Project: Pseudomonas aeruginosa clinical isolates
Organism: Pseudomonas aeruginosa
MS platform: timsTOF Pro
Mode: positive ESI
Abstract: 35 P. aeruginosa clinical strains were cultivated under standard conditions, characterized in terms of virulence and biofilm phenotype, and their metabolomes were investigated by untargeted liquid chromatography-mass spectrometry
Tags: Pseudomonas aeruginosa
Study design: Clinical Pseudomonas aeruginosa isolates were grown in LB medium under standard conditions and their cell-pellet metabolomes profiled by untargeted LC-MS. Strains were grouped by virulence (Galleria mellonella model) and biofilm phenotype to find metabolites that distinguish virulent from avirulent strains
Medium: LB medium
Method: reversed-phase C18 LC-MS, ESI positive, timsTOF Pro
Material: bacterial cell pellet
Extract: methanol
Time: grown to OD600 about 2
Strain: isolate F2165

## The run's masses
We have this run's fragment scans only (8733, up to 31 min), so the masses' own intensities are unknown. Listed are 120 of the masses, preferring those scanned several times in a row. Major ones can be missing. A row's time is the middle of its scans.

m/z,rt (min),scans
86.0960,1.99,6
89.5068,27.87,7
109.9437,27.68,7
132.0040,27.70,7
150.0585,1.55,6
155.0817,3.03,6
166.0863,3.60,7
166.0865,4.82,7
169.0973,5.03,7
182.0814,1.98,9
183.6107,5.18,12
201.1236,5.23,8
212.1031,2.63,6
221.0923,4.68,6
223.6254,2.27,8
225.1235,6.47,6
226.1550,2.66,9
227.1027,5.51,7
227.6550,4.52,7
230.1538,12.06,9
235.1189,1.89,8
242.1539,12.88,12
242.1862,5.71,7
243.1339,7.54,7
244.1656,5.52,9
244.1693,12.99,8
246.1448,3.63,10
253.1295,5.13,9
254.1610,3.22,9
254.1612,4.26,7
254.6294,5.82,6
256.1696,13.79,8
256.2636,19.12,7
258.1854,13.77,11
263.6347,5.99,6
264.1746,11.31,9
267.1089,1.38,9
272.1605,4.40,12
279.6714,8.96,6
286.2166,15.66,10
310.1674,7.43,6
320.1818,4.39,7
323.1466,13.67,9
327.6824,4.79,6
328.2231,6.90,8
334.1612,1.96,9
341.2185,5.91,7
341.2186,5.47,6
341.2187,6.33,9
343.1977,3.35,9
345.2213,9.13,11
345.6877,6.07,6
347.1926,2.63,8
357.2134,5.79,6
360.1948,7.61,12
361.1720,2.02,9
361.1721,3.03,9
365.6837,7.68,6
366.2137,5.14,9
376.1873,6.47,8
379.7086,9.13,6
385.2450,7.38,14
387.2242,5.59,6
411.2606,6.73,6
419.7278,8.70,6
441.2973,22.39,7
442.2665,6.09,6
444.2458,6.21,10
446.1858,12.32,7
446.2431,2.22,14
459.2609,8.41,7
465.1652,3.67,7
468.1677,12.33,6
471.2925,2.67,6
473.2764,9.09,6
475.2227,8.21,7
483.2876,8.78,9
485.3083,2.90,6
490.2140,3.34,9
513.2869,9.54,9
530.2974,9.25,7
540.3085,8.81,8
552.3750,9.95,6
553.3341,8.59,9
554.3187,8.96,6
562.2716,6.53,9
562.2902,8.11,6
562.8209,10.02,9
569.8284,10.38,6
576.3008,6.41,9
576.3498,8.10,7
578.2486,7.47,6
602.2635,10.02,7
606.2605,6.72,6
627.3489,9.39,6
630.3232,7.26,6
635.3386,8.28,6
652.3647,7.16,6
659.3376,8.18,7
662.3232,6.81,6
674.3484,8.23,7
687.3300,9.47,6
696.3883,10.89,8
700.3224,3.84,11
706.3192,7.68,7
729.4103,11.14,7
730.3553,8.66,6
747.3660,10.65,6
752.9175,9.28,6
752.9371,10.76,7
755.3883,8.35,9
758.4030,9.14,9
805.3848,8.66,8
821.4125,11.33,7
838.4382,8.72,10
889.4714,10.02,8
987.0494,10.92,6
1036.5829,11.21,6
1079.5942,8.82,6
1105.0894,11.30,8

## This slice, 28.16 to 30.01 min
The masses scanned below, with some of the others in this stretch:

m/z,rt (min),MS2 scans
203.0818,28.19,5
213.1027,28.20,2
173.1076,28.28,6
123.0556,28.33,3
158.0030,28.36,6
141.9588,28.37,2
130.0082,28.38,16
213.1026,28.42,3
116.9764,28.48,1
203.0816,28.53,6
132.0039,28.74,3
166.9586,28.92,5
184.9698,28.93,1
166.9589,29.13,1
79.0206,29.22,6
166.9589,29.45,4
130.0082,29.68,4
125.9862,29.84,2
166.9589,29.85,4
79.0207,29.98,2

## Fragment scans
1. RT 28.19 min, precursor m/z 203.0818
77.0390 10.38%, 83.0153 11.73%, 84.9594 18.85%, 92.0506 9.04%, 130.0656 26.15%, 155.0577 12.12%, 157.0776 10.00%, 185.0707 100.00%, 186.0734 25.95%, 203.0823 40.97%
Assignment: [M+H]+ of C11H10N2O2, probably Vasicinone, O=c1c2ccccc2nc2n1CCC2O. Confidence 0.83. Likely class: Diazanaphthalenes. A better scan would help confirm this.
Structure candidates for C11H10N2O2 [M+H]+, most likely first:
Vasicinone, O=c1c2ccccc2nc2n1CCC2O (83%)
none of these (17%)

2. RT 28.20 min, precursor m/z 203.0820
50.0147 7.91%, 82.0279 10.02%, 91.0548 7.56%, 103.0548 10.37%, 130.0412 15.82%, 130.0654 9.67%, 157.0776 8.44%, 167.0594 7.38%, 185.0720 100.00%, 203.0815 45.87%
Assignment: Tentatively Vasicinone, O=c1c2ccccc2nc2n1CCC2O (C11H10N2O2, [M+H]+). Confidence 0.61.
Structure candidates for C11H10N2O2 [M+H]+, most likely first:
Vasicinone, O=c1c2ccccc2nc2n1CCC2O (61%)
none of these (39%)

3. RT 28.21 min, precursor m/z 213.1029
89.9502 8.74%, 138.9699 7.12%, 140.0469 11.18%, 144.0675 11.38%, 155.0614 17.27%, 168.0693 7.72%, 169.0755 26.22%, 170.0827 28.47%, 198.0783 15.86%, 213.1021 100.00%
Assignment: Fragment formulas: 169.0755 C11H9N2+, 155.0614 C10H7N2+. The ion is C13H13N2O+.

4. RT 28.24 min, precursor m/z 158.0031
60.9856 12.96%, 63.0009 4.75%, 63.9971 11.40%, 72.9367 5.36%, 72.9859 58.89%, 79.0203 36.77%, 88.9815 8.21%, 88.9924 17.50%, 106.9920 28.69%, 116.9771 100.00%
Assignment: Likely inorganic or metal-containing ion. Confidence 0.80.

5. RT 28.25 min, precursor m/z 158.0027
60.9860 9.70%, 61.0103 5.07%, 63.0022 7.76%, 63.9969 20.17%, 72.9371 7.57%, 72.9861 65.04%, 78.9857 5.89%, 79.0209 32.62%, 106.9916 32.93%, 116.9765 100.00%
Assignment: Likely inorganic or metal-containing ion. Confidence 0.80.

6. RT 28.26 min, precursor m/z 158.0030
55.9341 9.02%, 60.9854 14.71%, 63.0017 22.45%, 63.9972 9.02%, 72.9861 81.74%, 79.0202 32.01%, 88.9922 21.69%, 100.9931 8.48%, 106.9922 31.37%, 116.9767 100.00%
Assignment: Likely inorganic or metal-containing ion. Confidence 0.80.

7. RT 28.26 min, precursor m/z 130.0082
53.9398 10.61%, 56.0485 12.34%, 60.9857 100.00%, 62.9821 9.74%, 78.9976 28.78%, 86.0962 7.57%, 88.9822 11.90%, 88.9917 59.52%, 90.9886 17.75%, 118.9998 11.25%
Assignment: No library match. No confident formula.

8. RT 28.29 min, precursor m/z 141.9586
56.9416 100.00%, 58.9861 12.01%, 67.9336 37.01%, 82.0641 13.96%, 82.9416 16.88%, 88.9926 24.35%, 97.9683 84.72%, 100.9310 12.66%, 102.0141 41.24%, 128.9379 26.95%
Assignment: Likely inorganic or metal-containing ion. Confidence 0.80.

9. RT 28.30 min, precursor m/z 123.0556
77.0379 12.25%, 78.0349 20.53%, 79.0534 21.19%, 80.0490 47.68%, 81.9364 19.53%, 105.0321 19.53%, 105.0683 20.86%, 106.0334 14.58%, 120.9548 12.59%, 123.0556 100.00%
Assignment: Fragments: 80.0490 C5H6N+, 78.0349 C5H4N+. Ion C6H7N2O+, likely [M+H]+ of C6H6N2O; structure open.

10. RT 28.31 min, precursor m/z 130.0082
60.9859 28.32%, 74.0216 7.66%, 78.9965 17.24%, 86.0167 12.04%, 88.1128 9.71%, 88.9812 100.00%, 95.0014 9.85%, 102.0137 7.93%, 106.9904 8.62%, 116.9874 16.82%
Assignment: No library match. No confident formula.

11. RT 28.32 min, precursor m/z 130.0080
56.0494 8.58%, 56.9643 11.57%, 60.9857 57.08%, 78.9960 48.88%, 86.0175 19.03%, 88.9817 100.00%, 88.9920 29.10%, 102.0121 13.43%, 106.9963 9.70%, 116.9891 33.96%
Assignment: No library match. No confident formula. Precursor loses CO to 102.0121, CO2 to 86.0175.

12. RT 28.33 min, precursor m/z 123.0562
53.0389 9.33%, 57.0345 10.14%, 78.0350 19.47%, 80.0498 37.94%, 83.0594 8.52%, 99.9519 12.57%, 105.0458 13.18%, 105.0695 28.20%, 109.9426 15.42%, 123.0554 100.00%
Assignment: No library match. No confident formula. Precursor loses H2O to 105.0458, HNCO to 80.0498, CH3NO to 78.0350. Fragments with one fitting formula: 80.0498 C5H6N+, 53.0389 C4H5+.

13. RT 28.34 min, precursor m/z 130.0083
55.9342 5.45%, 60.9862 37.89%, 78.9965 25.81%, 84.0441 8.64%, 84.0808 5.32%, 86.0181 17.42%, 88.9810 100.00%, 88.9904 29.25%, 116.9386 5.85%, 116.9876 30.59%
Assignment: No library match. No confident formula. Precursor loses CO2 to 86.0181.

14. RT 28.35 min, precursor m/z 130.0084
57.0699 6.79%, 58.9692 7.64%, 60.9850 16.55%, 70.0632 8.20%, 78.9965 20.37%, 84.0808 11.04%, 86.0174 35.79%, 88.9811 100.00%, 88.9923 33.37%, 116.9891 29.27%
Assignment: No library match. No confident formula.

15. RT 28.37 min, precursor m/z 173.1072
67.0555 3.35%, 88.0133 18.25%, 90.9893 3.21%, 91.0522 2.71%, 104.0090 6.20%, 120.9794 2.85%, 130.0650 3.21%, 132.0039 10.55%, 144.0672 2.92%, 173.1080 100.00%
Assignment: Best ion formula, uncertain: C11H13N2+.

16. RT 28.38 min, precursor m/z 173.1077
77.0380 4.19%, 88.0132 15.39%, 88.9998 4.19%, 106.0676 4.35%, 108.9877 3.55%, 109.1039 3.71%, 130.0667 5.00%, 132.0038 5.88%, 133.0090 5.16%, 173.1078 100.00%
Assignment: Best ion formula, uncertain: C11H13N2+. A better scan would help confirm this.

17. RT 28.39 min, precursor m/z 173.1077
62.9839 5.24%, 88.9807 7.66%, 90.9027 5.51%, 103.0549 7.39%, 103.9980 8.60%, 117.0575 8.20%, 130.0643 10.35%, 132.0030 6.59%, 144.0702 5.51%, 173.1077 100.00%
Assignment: Best ion formula, uncertain: C11H13N2+. A better scan would help confirm this.

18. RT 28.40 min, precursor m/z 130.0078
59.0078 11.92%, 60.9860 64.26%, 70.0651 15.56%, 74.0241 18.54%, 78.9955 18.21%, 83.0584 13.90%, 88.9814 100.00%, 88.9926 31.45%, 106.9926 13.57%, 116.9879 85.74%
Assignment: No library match. No confident formula.

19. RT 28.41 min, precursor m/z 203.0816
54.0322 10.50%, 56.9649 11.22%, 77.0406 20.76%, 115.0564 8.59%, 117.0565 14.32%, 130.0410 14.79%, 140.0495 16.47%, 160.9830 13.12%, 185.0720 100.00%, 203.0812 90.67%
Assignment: Assigned ions: 185.0720 C11H9N2O+, 140.0495 C10H6N+. Tentatively Vasicinone, O=c1c2ccccc2nc2n1CCC2O (C11H10N2O2, [M+H]+). Confidence 0.61.
Structure candidates for C11H10N2O2 [M+H]+, most likely first:
Vasicinone, O=c1c2ccccc2nc2n1CCC2O (61%)
none of these (39%)

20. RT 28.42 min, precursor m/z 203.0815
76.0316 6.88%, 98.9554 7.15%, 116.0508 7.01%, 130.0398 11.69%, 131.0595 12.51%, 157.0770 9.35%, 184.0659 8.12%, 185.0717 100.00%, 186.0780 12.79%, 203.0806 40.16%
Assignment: Fragments: 185.0717 C11H9N2O+, 157.0770 C10H9N2+. Tentatively Vasicinone, O=c1c2ccccc2nc2n1CCC2O (C11H10N2O2, [M+H]+). Confidence 0.57.
Structure candidates for C11H10N2O2 [M+H]+, most likely first:
Vasicinone, O=c1c2ccccc2nc2n1CCC2O (57%)
2,3-dimethylquinoxaline-5-carboxylic acid, Cc1nc2cccc(C(=O)O)c2nc1C (4%)
none of these (39%)

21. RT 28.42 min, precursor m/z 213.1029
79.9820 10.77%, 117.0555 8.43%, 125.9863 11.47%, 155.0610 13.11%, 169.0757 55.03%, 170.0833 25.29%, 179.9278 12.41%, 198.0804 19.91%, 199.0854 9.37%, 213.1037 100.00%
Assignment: Fragments: 169.0757 C11H9N2+, 155.0610 C10H7N2+. Tentatively Harmine, COc1ccc2c(c1)[nH]c1c(C)nccc12 (C13H12N2O, [M+H]+).

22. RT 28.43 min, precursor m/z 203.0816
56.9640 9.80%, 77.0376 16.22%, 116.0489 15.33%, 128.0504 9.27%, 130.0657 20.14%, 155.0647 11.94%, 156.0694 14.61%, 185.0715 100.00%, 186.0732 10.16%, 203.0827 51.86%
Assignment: Assigned product ions: 185.0715 C11H9N2O+, 130.0657 C9H8N+, 116.0489 C8H6N+. Tentatively Vasicinone, O=c1c2ccccc2nc2n1CCC2O (C11H10N2O2, [M+H]+). Confidence 0.61.
Structure candidates for C11H10N2O2 [M+H]+, most likely first:
Vasicinone, O=c1c2ccccc2nc2n1CCC2O (61%)
none of these (39%)

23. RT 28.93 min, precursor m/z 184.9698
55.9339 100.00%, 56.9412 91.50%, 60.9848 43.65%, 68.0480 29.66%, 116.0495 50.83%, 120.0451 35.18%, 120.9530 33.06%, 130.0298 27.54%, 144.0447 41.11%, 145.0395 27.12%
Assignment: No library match. No confident formula. Precursor loses CH2O2 + H2O to 120.9530.

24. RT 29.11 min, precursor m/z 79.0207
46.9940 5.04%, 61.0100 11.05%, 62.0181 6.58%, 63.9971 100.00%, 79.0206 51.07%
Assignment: [M+H]+ of C2H6OS, probably Dimethyl sulfoxide, C[S+](C)[O-]. Confidence 0.78.
Structure candidates for C2H6OS [M+H]+, most likely first:
Dimethyl sulfoxide, C[S+](C)[O-] (78%)
none of these (22%)

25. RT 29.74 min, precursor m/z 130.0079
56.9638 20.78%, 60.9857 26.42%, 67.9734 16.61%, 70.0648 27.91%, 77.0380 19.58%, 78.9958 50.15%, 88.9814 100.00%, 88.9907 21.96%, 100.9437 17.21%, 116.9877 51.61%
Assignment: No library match. No confident formula.

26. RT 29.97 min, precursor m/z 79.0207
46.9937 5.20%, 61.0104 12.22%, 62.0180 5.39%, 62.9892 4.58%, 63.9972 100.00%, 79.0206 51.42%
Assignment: Fragment formulas: 62.9892 CH3OS+, 61.0104 C2H5S+. [M+H]+ of C2H6OS, probably Dimethyl sulfoxide, C[S+](C)[O-]. Confidence 0.78.
Structure candidates for C2H6OS [M+H]+, most likely first:
Dimethyl sulfoxide, C[S+](C)[O-] (78%)
none of these (22%)

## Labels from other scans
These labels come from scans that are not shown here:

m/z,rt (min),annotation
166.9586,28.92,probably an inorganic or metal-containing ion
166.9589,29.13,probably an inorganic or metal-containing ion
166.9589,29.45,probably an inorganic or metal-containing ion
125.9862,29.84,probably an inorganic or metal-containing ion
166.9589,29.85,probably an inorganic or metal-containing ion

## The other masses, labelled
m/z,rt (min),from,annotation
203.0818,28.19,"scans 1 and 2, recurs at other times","likely Vasicinone, C11H10N2O2 [M+H]+ (perhaps background, or a peak's tail)"
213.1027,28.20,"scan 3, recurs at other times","probably C13H13N2O+ (perhaps background, or a peak's tail)"
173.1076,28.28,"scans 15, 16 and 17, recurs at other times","tentatively C11H13N2+ (perhaps background, or a peak's tail)"
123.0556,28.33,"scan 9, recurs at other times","probably C6H6N2O [M+H]+ (perhaps background, or a peak's tail)"
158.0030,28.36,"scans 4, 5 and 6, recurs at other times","probably an inorganic or metal-containing ion (perhaps background, or a peak's tail)"
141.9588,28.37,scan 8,probably an inorganic or metal-containing ion
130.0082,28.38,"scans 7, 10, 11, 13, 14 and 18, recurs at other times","unassigned (perhaps background, or a peak's tail)"
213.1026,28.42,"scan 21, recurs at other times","tentatively Harmine, C13H12N2O [M+H]+ (perhaps background, or a peak's tail)"
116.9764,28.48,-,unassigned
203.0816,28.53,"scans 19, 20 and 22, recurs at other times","tentatively Vasicinone, C11H10N2O2 [M+H]+ (perhaps background, or a peak's tail)"
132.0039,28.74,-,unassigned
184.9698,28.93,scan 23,unassigned
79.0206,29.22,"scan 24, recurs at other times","likely Dimethyl sulfoxide, C2H6OS [M+H]+, usually a lab contaminant (perhaps background, or a peak's tail)"
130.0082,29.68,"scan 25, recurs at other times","unassigned (perhaps background, or a peak's tail)"
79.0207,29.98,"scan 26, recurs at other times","likely Dimethyl sulfoxide, C2H6OS [M+H]+, usually a lab contaminant (perhaps background, or a peak's tail)"